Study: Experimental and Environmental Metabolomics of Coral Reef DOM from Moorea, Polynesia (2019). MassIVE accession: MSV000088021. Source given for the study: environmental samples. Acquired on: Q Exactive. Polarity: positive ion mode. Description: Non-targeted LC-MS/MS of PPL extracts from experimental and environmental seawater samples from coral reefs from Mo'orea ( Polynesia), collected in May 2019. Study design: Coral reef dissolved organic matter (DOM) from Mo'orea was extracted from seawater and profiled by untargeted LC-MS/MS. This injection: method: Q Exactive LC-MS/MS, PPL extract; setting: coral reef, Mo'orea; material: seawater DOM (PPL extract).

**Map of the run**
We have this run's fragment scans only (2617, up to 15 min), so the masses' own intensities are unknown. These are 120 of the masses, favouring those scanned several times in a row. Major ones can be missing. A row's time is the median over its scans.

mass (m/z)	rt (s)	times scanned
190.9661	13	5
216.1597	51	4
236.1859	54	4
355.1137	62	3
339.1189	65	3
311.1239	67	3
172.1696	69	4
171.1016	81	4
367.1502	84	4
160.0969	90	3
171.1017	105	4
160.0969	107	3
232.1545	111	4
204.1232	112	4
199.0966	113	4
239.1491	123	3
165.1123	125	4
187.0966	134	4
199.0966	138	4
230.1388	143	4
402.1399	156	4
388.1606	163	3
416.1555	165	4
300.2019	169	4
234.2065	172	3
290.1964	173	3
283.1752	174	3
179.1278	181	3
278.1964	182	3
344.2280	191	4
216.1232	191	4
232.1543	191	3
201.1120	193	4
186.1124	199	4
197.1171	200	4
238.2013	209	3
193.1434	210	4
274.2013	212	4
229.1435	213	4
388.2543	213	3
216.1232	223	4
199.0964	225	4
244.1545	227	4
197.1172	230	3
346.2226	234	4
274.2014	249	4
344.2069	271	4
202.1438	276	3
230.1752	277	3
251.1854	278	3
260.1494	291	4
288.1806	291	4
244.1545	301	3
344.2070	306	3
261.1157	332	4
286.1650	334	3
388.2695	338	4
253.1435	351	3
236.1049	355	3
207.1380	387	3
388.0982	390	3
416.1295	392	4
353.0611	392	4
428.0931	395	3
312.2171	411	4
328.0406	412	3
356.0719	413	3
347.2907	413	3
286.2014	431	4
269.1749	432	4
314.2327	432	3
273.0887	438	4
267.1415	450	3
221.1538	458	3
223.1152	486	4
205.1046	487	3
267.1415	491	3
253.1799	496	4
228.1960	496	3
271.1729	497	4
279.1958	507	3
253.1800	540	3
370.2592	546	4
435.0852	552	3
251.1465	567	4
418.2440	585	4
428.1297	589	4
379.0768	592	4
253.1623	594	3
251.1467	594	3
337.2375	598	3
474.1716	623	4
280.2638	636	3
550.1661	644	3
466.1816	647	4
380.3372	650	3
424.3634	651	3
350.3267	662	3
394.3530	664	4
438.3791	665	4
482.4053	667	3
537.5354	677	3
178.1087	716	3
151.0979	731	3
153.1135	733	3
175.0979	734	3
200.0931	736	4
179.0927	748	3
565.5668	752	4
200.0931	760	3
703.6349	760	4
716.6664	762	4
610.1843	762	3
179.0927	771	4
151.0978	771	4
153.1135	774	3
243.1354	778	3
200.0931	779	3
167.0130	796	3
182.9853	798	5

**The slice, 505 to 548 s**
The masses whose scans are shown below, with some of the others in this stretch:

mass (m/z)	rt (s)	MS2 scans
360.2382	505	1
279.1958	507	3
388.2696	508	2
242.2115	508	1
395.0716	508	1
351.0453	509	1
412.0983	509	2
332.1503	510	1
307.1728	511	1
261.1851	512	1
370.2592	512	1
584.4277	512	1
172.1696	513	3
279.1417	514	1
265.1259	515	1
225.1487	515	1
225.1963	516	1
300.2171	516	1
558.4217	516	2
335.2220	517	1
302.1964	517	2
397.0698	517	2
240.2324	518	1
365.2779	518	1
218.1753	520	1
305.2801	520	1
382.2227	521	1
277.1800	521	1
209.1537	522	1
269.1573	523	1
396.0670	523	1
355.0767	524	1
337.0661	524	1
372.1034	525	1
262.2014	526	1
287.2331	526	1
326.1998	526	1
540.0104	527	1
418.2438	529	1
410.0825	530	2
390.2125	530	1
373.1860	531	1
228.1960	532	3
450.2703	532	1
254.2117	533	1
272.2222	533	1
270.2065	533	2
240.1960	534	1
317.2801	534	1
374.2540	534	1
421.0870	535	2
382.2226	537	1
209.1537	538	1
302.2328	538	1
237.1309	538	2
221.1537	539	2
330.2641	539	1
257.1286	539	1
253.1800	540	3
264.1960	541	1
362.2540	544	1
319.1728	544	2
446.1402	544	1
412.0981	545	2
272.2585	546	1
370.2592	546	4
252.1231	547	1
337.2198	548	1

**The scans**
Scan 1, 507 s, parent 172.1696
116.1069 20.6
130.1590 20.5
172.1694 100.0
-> C10H22NO+; most likely C10H21NO as [M+H]+. No structure assigned. Class: Carboxylic acids and derivatives.
Possible structures for C10H21NO [M+H]+ (probability):
- 0.39 N,N-Dibutylacetamide, CCCCN(CCCC)C(C)=O
- 0.61 none of these
Peak formulas, by exact mass:
- 116.1069: C6H14NO+
- 130.1590: C8H20N+
- 172.1694: precursor

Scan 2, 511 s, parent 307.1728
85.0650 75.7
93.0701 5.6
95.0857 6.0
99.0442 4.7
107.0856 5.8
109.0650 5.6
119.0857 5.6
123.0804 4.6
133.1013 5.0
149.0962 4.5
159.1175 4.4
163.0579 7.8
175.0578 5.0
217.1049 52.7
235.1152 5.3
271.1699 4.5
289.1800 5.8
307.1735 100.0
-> Ion formula probably C18H27O2S+.
Peak formulas, by exact mass:
- 85.0650: C5H9O+
- 93.0701: C7H9+
- 95.0857: C7H11+
- 99.0442: C5H7O2+
- 107.0856: C8H11+
- 109.0650: C7H9O+
- 119.0857: C9H11+
- 159.1175: C12H15+
- 163.0579: C10H11S+
- 175.0578: C11H11S+
- 217.1049: C14H17S+
- 235.1152: C14H19OS+
- 271.1699: C18H23O2+
- 307.1735: precursor

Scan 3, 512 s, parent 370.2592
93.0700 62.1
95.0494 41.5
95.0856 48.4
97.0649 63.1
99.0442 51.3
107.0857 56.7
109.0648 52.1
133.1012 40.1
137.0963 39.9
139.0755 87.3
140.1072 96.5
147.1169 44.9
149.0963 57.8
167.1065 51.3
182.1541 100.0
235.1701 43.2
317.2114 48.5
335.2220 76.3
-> Composition C20H36NO5+; not identified further.
Peak formulas, by exact mass:
- 93.0700: C7H9+
- 95.0494: C6H7O+
- 95.0856: C7H11+
- 97.0649: C6H9O+
- 99.0442: C5H7O2+
- 107.0857: C8H11+
- 109.0648: C7H9O+
- 137.0963: C9H13O+
- 139.0755: C8H11O2+
- 147.1169: C11H15+
- 167.1065: C10H15O2+
- 182.1541: C11H20NO+
- 235.1701: C15H23O2+
- 317.2114: C20H29O3+
- 335.2220: C20H31O4+

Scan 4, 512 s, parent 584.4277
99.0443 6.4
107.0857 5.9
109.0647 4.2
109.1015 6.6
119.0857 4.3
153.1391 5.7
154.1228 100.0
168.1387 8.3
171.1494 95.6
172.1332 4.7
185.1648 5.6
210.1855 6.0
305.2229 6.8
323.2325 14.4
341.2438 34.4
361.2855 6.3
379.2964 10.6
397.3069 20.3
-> Ion formula probably C31H58N3O7+.
Peak formulas, by exact mass:
- 99.0443: C5H7O2+
- 107.0857: C8H11+
- 109.0647: C7H9O+
- 109.1015: C8H13+
- 119.0857: C9H11+
- 153.1391: C9H17N2+
- 154.1228: C9H16NO+
- 168.1387: C10H18NO+
- 171.1494: C9H19N2O+
- 172.1332: C9H18NO2+
- 185.1648: C10H21N2O+
- 210.1855: C13H24NO+
- 305.2229: C18H29N2O2+
- 323.2325: C18H31N2O3+
- 341.2438: C18H33N2O4+
- 361.2855: C22H37N2O2+
- 379.2964: C22H39N2O3+
- 397.3069: C22H41N2O4+

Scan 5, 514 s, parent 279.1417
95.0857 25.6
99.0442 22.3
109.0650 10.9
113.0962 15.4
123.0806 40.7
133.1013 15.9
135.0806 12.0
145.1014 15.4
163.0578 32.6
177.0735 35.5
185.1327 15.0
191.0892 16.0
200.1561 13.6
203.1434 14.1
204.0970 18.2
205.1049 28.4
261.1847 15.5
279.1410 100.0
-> Candidate ion formulas, none certain: C16H23O2S+ 0.74. Under C16H23O2S+: assigned product ions: 205.1049 C13H17S+, 203.1434 C14H19O+, 191.0892 C12H15S+, 185.1327 C14H17+, 177.0735 C11H13S+, 163.0578 C10H11S+, 145.1014 C11H13+, 135.0806 C9H11O+, 113.0962 C7H13O+, 109.0650 C7H9O+, 99.0442 C5H7O2+, 95.0857 C7H11+. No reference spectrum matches.

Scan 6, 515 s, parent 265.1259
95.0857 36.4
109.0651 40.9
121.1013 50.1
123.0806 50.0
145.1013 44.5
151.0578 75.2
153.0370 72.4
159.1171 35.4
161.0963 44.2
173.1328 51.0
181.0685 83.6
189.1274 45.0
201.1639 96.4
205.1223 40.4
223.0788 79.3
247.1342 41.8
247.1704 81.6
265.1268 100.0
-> Ion formula probably C15H21O2S+.
Peak formulas, by exact mass:
- 95.0857: C7H11+
- 109.0651: C7H9O+
- 145.1013: C11H13+
- 151.0578: C9H11S+
- 153.0370: C8H9OS+
- 159.1171: C12H15+
- 161.0963: C11H13O+
- 173.1328: C13H17+
- 181.0685: C10H13OS+
- 189.1274: C13H17O+
- 201.1639: C15H21+
- 205.1223: C13H17O2+
- 223.0788: C12H15O2S+
- 265.1268: precursor

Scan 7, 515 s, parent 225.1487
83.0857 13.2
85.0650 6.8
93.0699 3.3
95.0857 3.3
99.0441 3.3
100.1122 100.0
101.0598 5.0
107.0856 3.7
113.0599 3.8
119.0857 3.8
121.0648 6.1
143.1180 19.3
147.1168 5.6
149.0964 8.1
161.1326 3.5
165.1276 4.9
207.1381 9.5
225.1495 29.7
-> C13H21O3+; most likely C13H20O3 as [M+H]+. No structure assigned.

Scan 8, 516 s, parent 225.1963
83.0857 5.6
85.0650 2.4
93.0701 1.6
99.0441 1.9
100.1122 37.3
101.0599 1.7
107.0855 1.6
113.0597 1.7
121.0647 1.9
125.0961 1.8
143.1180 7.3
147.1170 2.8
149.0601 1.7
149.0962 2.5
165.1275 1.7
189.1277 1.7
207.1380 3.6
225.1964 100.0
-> [M+H]+ of C13H24N2O; best candidate, uncertain: Dicyclohexylurea, O=C(NC1CCCCC1)NC1CCCCC1.
Possible structures for C13H24N2O [M+H]+ (probability):
- 0.69 Dicyclohexylurea, O=C(NC1CCCCC1)NC1CCCCC1
- 0.31 none of these
Peak formulas, by exact mass:
- 83.0857: C6H11+
- 85.0650: C5H9O+
- 93.0701: C7H9+
- 100.1122: C6H14N+
- 107.0855: C8H11+
- 121.0647: C8H9O+
- 125.0961: C8H13O+
- 143.1180: C7H15N2O+
- 147.1170: C11H15+
- 165.1275: C11H17O+
- 225.1964: precursor

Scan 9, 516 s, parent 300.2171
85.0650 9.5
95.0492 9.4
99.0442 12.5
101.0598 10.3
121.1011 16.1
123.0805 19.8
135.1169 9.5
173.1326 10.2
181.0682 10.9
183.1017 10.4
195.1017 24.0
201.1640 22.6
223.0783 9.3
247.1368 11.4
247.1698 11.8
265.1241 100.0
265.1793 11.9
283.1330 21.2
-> C16H30NO4+; most likely C16H26O4 as [M+NH4]+. No structure assigned. Some main peaks are unassigned, so the spectrum may be mixed.

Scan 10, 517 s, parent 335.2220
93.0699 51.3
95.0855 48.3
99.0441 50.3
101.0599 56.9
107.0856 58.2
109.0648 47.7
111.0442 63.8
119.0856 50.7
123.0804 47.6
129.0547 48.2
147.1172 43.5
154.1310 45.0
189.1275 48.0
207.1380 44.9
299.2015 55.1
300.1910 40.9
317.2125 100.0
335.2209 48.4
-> C20H31O4+; most likely C20H30O4 as [M+H]+. No structure assigned.
Peak formulas, by exact mass:
- 93.0699: C7H9+
- 95.0855: C7H11+
- 99.0441: C5H7O2+
- 101.0599: C5H9O2+
- 107.0856: C8H11+
- 109.0648: C7H9O+
- 111.0442: C6H7O2+
- 119.0856: C9H11+
- 129.0547: C6H9O3+
- 147.1172: C11H15+
- 189.1275: C13H17O+
- 207.1380: C13H19O2+
- 299.2015: C20H27O2+
- 335.2209: precursor

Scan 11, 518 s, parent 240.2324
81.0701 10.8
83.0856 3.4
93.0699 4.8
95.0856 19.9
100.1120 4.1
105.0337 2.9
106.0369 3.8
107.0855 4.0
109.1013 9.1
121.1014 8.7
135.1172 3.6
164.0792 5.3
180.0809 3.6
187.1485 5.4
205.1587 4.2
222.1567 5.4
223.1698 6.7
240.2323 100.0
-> Composition C15H30NO+; not identified further.
Peak formulas, by exact mass:
- 81.0701: C6H9+
- 83.0856: C6H11+
- 93.0699: C7H9+
- 95.0856: C7H11+
- 100.1120: C6H14N+
- 107.0855: C8H11+
- 109.1013: C8H13+
- 240.2323: precursor

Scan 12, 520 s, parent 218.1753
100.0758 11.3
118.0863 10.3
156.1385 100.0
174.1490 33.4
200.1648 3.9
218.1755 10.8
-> Composition C11H24NO3+; not identified further.
Peak formulas, by exact mass:
- 100.0758: C5H10NO+
- 118.0863: C5H12NO2+
- 156.1385: C9H18NO+
- 174.1490: C9H20NO2+
- 218.1755: precursor

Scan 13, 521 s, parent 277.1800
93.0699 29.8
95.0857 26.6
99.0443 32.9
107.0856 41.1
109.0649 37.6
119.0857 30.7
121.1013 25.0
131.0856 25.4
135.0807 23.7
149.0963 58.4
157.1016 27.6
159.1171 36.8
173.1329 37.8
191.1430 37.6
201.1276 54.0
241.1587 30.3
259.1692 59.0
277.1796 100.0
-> Composition C17H25O3+; not identified further.
Peak formulas, by exact mass:
- 93.0699: C7H9+
- 95.0857: C7H11+
- 99.0443: C5H7O2+
- 107.0856: C8H11+
- 109.0649: C7H9O+
- 119.0857: C9H11+
- 131.0856: C10H11+
- 135.0807: C9H11O+
- 157.1016: C12H13+
- 159.1171: C12H15+
- 173.1329: C13H17+
- 191.1430: C13H19O+
- 201.1276: C14H17O+
- 241.1587: C17H21O+
- 259.1692: C17H23O2+
- 277.1796: precursor

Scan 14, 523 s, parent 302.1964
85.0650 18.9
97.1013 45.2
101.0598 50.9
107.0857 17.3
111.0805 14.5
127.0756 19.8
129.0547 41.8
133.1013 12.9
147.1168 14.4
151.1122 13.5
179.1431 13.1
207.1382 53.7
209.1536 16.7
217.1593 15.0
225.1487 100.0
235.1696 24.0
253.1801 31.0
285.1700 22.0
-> Composition C15H28NO5+; not identified further.
Peak formulas, by exact mass:
- 85.0650: C5H9O+
- 97.1013: C7H13+
- 101.0598: C5H9O2+
- 107.0857: C8H11+
- 111.0805: C7H11O+
- 127.0756: C7H11O2+
- 129.0547: C6H9O3+
- 147.1168: C11H15+
- 151.1122: C10H15O+
- 179.1431: C12H19O+
- 207.1382: C13H19O2+
- 209.1536: C13H21O2+
- 225.1487: C13H21O3+
- 285.1700: C15H25O5+

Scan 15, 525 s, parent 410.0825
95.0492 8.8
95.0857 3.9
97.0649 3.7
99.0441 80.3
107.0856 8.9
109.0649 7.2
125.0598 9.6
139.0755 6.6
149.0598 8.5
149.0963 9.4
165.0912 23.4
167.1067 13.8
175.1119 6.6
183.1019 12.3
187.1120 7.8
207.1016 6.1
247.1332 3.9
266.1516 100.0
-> Small ions: 165.0912 C10H13O2+, 139.0755 C8H11O2+, 125.0598 C7H9O2+, 109.0649 C7H9O+, 107.0856 C8H11+, 99.0441 C5H7O2+, 95.0492 C6H7O+. No confident formula. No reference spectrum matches.

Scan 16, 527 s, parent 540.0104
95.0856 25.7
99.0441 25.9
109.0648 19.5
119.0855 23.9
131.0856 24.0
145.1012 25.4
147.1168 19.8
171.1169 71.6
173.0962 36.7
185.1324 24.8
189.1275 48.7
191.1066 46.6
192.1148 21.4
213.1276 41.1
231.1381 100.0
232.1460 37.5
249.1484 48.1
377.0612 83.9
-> Small ions: 171.1169 C13H15+, 147.1168 C11H15+, 145.1012 C11H13+, 131.0856 C10H11+, 119.0855 C9H11+, 109.0648 C7H9O+, 99.0441 C5H7O2+, 95.0856 C7H11+. No confident formula. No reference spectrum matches.

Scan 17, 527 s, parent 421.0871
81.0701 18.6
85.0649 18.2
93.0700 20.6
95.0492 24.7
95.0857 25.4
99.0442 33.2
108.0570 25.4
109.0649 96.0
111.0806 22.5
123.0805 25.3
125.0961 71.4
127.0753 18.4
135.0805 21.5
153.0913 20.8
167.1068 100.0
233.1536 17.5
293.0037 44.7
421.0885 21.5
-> Small ions: 153.0913 C9H13O2+, 135.0805 C9H11O+, 127.0753 C7H11O2+, 125.0961 C8H13O+, 111.0806 C7H11O+, 109.0649 C7H9O+, 99.0442 C5H7O2+, 95.0857 C7H11+, 95.0492 C6H7O+, 93.0700 C7H9+, 85.0649 C5H9O+, 81.0701 C6H9+. Candidate ion formulas, none certain: C18H17N2O10+ 0.15; C21H22ClO5S+ 0.09. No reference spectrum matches.

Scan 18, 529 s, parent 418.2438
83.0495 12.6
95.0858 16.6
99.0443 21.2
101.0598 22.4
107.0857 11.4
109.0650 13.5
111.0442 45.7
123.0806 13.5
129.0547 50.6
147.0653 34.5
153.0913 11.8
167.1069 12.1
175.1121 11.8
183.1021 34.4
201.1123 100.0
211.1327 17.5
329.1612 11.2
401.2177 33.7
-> Composition C20H36NO8+; not identified further.
Peak formulas, by exact mass:
- 83.0495: C5H7O+
- 95.0858: C7H11+
- 99.0443: C5H7O2+
- 101.0598: C5H9O2+
- 107.0857: C8H11+
- 109.0650: C7H9O+
- 111.0442: C6H7O2+
- 129.0547: C6H9O3+
- 147.0653: C6H11O4+
- 153.0913: C9H13O2+
- 167.1069: C10H15O2+
- 175.1121: C12H15O+
- 183.1021: C10H15O3+
- 201.1123: C10H17O4+
- 211.1327: C12H19O3+
- 401.2177: C20H33O8+

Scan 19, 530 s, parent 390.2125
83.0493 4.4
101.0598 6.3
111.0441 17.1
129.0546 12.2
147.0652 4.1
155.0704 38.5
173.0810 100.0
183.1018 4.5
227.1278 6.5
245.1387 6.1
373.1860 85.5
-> C18H32NO8+; most likely C18H28O8 as [M+NH4]+. No structure assigned. Class: Carboxylic acids and derivatives.
Possible structures for C18H28O8 [M+NH4]+ (probability):
- 0.11 O=C1CCCCC(=O)OCCOC(=O)CCCCC(=O)OCCCCO1 (in silico)
- 0.89 none of these
Peak formulas, by exact mass:
- 83.0493: C5H7O+
- 101.0598: C5H9O2+
- 111.0441: C6H7O2+
- 129.0546: C6H9O3+
- 147.0652: C6H11O4+
- 155.0704: C8H11O3+
- 173.0810: C8H13O4+
- 183.1018: C10H15O3+
- 227.1278: C12H19O4+
- 245.1387: C12H21O5+
- 373.1860: C18H29O8+

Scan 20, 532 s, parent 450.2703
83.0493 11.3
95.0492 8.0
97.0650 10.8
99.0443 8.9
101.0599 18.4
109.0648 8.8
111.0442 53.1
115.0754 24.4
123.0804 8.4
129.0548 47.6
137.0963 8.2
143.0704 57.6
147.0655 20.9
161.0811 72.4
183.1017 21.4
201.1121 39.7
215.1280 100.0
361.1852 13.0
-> C21H40NO9+; most likely C21H36O9 as [M+NH4]+. No structure assigned.
Peak formulas, by exact mass:
- 83.0493: C5H7O+
- 95.0492: C6H7O+
- 97.0650: C6H9O+
- 99.0443: C5H7O2+
- 101.0599: C5H9O2+
- 109.0648: C7H9O+
- 111.0442: C6H7O2+
- 115.0754: C6H11O2+
- 129.0548: C6H9O3+
- 137.0963: C9H13O+
- 143.0704: C7H11O3+
- 147.0655: C6H11O4+
- 161.0811: C7H13O4+
- 183.1017: C10H15O3+
- 201.1121: C10H17O4+
- 215.1280: C11H19O4+
- 361.1852: C17H29O8+

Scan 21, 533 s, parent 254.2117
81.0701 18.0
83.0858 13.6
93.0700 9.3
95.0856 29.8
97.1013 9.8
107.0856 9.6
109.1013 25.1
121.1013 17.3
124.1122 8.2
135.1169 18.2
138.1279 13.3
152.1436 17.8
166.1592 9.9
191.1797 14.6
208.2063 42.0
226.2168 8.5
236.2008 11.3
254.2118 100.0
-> Composition C15H28NO2+; not identified further.
Peak formulas, by exact mass:
- 81.0701: C6H9+
- 83.0858: C6H11+
- 93.0700: C7H9+
- 95.0856: C7H11+
- 97.1013: C7H13+
- 107.0856: C8H11+
- 109.1013: C8H13+
- 124.1122: C8H14N+
- 135.1169: C10H15+
- 138.1279: C9H16N+
- 152.1436: C10H18N+
- 166.1592: C11H20N+
- 191.1797: C14H23+
- 208.2063: C14H26N+
- 226.2168: C14H28NO+
- 236.2008: C15H26NO+
- 254.2118: precursor

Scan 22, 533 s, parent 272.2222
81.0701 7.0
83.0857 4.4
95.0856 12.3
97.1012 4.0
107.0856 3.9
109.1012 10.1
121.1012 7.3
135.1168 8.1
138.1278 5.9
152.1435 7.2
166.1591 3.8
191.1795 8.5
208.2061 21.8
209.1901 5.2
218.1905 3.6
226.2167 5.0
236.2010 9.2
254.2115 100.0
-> C15H30NO3+; most likely C15H29NO3 as [M+H]+. No structure assigned.
Possible structures for C15H29NO3 [M+H]+ (probability):
- 0.16 15-amino-15-oxopentadecanoic acid, NC(=O)CCCCCCCCCCCCCC(=O)O (in silico)
- 0.84 none of these
Peak formulas, by exact mass:
- 81.0701: C6H9+
- 83.0857: C6H11+
- 95.0856: C7H11+
- 109.1012: C8H13+
- 135.1168: C10H15+
- 138.1278: C9H16N+
- 152.1435: C10H18N+
- 191.1795: C14H23+
- 208.2061: C14H26N+
- 209.1901: C14H25O+
- 226.2167: C14H28NO+
- 236.2010: C15H26NO+
- 254.2115: C15H28NO2+

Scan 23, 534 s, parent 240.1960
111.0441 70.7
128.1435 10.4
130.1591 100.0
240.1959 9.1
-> C14H26NO2+; most likely C14H25NO2 as [M+H]+. No structure assigned.
Possible structures for C14H25NO2 [M+H]+ (probability):
- 0.45 [5-[(octylamino)methyl]furan-2-yl]methanol, CCCCCCCCNCc1ccc(CO)o1
- 0.24 [5-[(dibutylamino)methyl]furan-2-yl]methanol, CCCCN(CCCC)Cc1ccc(CO)o1
- 0.04 [5-[[bis(2-methylpropyl)amino]methyl]furan-2-yl]methanol, CC(C)CN(Cc1ccc(CO)o1)CC(C)C
- 0.27 none of these
Peak formulas, by exact mass:
- 111.0441: C6H7O2+
- 128.1435: C8H18N+
- 130.1591: C8H20N+
- 240.1959: precursor

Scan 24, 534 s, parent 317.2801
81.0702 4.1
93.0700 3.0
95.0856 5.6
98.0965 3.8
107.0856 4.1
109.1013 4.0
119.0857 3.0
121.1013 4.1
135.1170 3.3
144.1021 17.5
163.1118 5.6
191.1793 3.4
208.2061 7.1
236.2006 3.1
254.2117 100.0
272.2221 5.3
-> Candidate ion formulas, none certain: C17H37N2O3+ 0.62. Top candidate: [M+H]+ of C17H36N2O3. Under C17H37N2O3+: peaks explained: 272.2221 C15H30NO3+, 254.2117 C15H28NO2+, 208.2061 C14H26N+, 163.1118 C11H15O+, 144.1021 C7H14NO2+, 107.0856 C8H11+, 95.0856 C7H11+, 81.0702 C6H9+. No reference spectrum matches.

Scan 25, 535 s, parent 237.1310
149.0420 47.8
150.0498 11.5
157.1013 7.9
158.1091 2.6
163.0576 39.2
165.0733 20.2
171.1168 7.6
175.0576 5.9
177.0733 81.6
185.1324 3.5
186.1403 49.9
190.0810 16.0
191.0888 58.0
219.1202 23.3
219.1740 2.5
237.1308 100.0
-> Composition C14H21OS+; not identified further.
Peak formulas, by exact mass:
- 149.0420: C9H9S+
- 150.0498: C9H10S+•
- 157.1013: C12H13+
- 163.0576: C10H11S+
- 165.0733: C10H13S+
- 171.1168: C13H15+
- 175.0576: C11H11S+
- 177.0733: C11H13S+
- 185.1324: C14H17+
- 186.1403: C14H18+•
- 190.0810: C12H14S+•
- 191.0888: C12H15S+
- 219.1202: C14H19S+
- 237.1308: precursor

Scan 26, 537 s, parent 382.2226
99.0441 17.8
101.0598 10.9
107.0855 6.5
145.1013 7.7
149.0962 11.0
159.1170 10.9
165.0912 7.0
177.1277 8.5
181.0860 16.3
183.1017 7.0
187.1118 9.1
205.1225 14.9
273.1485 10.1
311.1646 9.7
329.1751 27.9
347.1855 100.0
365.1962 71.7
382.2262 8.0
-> C20H32NO6+; most likely C20H28O6 as [M+NH4]+. No structure assigned.
Peak formulas, by exact mass:
- 99.0441: C5H7O2+
- 101.0598: C5H9O2+
- 107.0855: C8H11+
- 145.1013: C11H13+
- 159.1170: C12H15+
- 165.0912: C10H13O2+
- 177.1277: C12H17O+
- 181.0860: C10H13O3+
- 183.1017: C10H15O3+
- 187.1118: C13H15O+
- 205.1225: C13H17O2+
- 273.1485: C17H21O3+
- 311.1646: C20H23O3+
- 329.1751: C20H25O4+
- 347.1855: C20H27O5+
- 365.1962: C20H29O6+
- 382.2262: precursor

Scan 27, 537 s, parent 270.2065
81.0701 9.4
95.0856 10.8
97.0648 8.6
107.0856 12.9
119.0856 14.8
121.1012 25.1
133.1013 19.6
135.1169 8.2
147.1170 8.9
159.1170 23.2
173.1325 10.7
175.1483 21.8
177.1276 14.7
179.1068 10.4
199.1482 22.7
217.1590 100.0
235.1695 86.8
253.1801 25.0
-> C15H28NO3+; most likely C15H24O3 as [M+NH4]+. No structure assigned.
Peak formulas, by exact mass:
- 81.0701: C6H9+
- 95.0856: C7H11+
- 97.0648: C6H9O+
- 107.0856: C8H11+
- 119.0856: C9H11+
- 135.1169: C10H15+
- 147.1170: C11H15+
- 159.1170: C12H15+
- 173.1325: C13H17+
- 175.1483: C13H19+
- 177.1276: C12H17O+
- 199.1482: C15H19+
- 217.1590: C15H21O+
- 235.1695: C15H23O2+
- 253.1801: C15H25O3+

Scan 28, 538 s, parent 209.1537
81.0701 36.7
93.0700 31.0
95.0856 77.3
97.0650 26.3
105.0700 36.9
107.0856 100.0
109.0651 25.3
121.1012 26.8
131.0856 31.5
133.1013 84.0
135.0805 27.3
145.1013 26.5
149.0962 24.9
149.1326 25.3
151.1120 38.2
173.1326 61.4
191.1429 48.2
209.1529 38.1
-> Composition C13H21O2+; not identified further.
Peak formulas, by exact mass:
- 81.0701: C6H9+
- 93.0700: C7H9+
- 95.0856: C7H11+
- 97.0650: C6H9O+
- 105.0700: C8H9+
- 107.0856: C8H11+
- 109.0651: C7H9O+
- 131.0856: C10H11+
- 135.0805: C9H11O+
- 145.1013: C11H13+
- 149.1326: C11H17+
- 151.1120: C10H15O+
- 173.1326: C13H17+
- 191.1429: C13H19O+
- 209.1529: precursor

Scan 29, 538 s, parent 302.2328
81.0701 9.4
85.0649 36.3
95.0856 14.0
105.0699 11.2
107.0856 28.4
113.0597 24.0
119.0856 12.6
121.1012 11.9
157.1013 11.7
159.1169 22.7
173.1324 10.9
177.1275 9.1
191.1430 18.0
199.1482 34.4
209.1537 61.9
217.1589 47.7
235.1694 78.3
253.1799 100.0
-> Composition C16H32NO4+; not identified further.
Peak formulas, by exact mass:
- 81.0701: C6H9+
- 85.0649: C5H9O+
- 95.0856: C7H11+
- 105.0699: C8H9+
- 107.0856: C8H11+
- 113.0597: C6H9O2+
- 119.0856: C9H11+
- 157.1013: C12H13+
- 159.1169: C12H15+
- 173.1324: C13H17+
- 191.1430: C13H19O+
- 199.1482: C15H19+
- 209.1537: C13H21O2+
- 217.1589: C15H21O+
- 235.1694: C15H23O2+
- 253.1799: C15H25O3+

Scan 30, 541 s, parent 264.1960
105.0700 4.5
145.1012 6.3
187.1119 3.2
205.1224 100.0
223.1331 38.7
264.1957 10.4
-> Composition C16H26NO2+; not identified further.
Peak formulas, by exact mass:
- 105.0700: C8H9+
- 145.1012: C11H13+
- 205.1224: C13H17O2+
- 264.1957: precursor

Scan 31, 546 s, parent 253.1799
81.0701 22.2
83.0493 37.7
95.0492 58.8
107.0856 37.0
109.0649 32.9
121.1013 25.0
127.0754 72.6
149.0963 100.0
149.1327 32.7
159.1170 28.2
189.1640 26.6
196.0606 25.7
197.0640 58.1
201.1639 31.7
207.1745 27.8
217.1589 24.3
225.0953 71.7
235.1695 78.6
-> C15H25O3+; most likely C15H24O3 as [M+H]+. No structure assigned.
Peak formulas, by exact mass:
- 81.0701: C6H9+
- 83.0493: C5H7O+
- 95.0492: C6H7O+
- 107.0856: C8H11+
- 109.0649: C7H9O+
- 127.0754: C7H11O2+
- 149.1327: C11H17+
- 159.1170: C12H15+
- 189.1640: C14H21+
- 207.1745: C14H23O+
- 217.1589: C15H21O+
- 235.1695: C15H23O2+

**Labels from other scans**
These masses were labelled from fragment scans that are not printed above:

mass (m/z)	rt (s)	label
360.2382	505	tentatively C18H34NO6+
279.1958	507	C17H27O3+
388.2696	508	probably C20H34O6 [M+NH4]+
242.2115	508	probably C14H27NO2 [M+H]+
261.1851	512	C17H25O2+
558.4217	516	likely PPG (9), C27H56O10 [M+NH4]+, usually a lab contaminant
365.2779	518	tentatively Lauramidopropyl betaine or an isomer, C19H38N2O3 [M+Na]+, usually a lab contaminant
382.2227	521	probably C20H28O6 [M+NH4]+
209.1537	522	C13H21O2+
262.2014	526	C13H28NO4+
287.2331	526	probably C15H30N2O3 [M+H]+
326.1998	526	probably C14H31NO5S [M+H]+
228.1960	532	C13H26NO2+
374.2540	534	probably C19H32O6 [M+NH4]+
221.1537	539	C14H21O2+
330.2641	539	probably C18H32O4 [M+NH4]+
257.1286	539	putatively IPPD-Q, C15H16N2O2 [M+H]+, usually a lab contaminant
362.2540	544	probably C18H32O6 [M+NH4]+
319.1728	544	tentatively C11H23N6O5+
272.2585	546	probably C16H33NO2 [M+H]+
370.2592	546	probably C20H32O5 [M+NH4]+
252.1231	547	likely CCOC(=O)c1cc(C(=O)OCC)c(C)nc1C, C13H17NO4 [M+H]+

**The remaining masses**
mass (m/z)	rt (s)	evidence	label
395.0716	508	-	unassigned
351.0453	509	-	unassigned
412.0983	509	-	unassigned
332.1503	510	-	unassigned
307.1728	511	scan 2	tentatively C18H27O2S+
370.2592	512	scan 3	C20H36NO5+
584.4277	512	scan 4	tentatively C31H58N3O7+
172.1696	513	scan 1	probably C10H21NO [M+H]+
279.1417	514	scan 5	unassigned
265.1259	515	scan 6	tentatively C15H21O2S+
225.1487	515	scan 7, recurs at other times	probably C13H20O3 [M+H]+ (perhaps background, or a peak's tail)
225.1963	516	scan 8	tentatively Dicyclohexylurea, C13H24N2O [M+H]+, usually a lab contaminant
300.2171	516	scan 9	probably C16H26O4 [M+NH4]+ (the spectrum may be mixed)
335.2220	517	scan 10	probably C20H30O4 [M+H]+
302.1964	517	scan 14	C15H28NO5+
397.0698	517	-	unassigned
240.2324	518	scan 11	C15H30NO+
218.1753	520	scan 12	C11H24NO3+
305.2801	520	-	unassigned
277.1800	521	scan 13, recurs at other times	C17H25O3+ (perhaps background, or a peak's tail)
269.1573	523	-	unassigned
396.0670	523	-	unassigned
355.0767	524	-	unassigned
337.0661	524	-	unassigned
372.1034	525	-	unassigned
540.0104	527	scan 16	unassigned
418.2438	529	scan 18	C20H36NO8+
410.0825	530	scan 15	unassigned
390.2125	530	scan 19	probably C18H28O8 [M+NH4]+
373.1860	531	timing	probably [M+H]+ of the molecule that gives 390.2125 (C18H28O8)
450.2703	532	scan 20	probably C21H36O9 [M+NH4]+
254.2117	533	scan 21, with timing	probably [M+H-H2O]+ of the molecule that gives 272.2222 (C15H29NO3)
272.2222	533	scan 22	probably C15H29NO3 [M+H]+
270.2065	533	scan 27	probably C15H24O3 [M+NH4]+
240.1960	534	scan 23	probably C14H25NO2 [M+H]+
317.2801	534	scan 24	unassigned
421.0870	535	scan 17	unassigned
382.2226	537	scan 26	probably C20H28O6 [M+NH4]+
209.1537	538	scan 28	C13H21O2+
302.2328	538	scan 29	C16H32NO4+
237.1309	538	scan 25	C14H21OS+
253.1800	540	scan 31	probably C15H24O3 [M+H]+
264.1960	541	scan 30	C16H26NO2+
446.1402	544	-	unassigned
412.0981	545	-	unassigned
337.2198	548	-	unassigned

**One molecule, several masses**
- At 530 s, 2 masses probably come from one molecule, C18H28O8: 390.2125 [M+NH4]+ and 373.1860 [M+H]+.
- At 533 s, 2 masses probably come from one molecule, C15H29NO3: 272.2222 [M+H]+ and 254.2117 [M+H-H2O]+.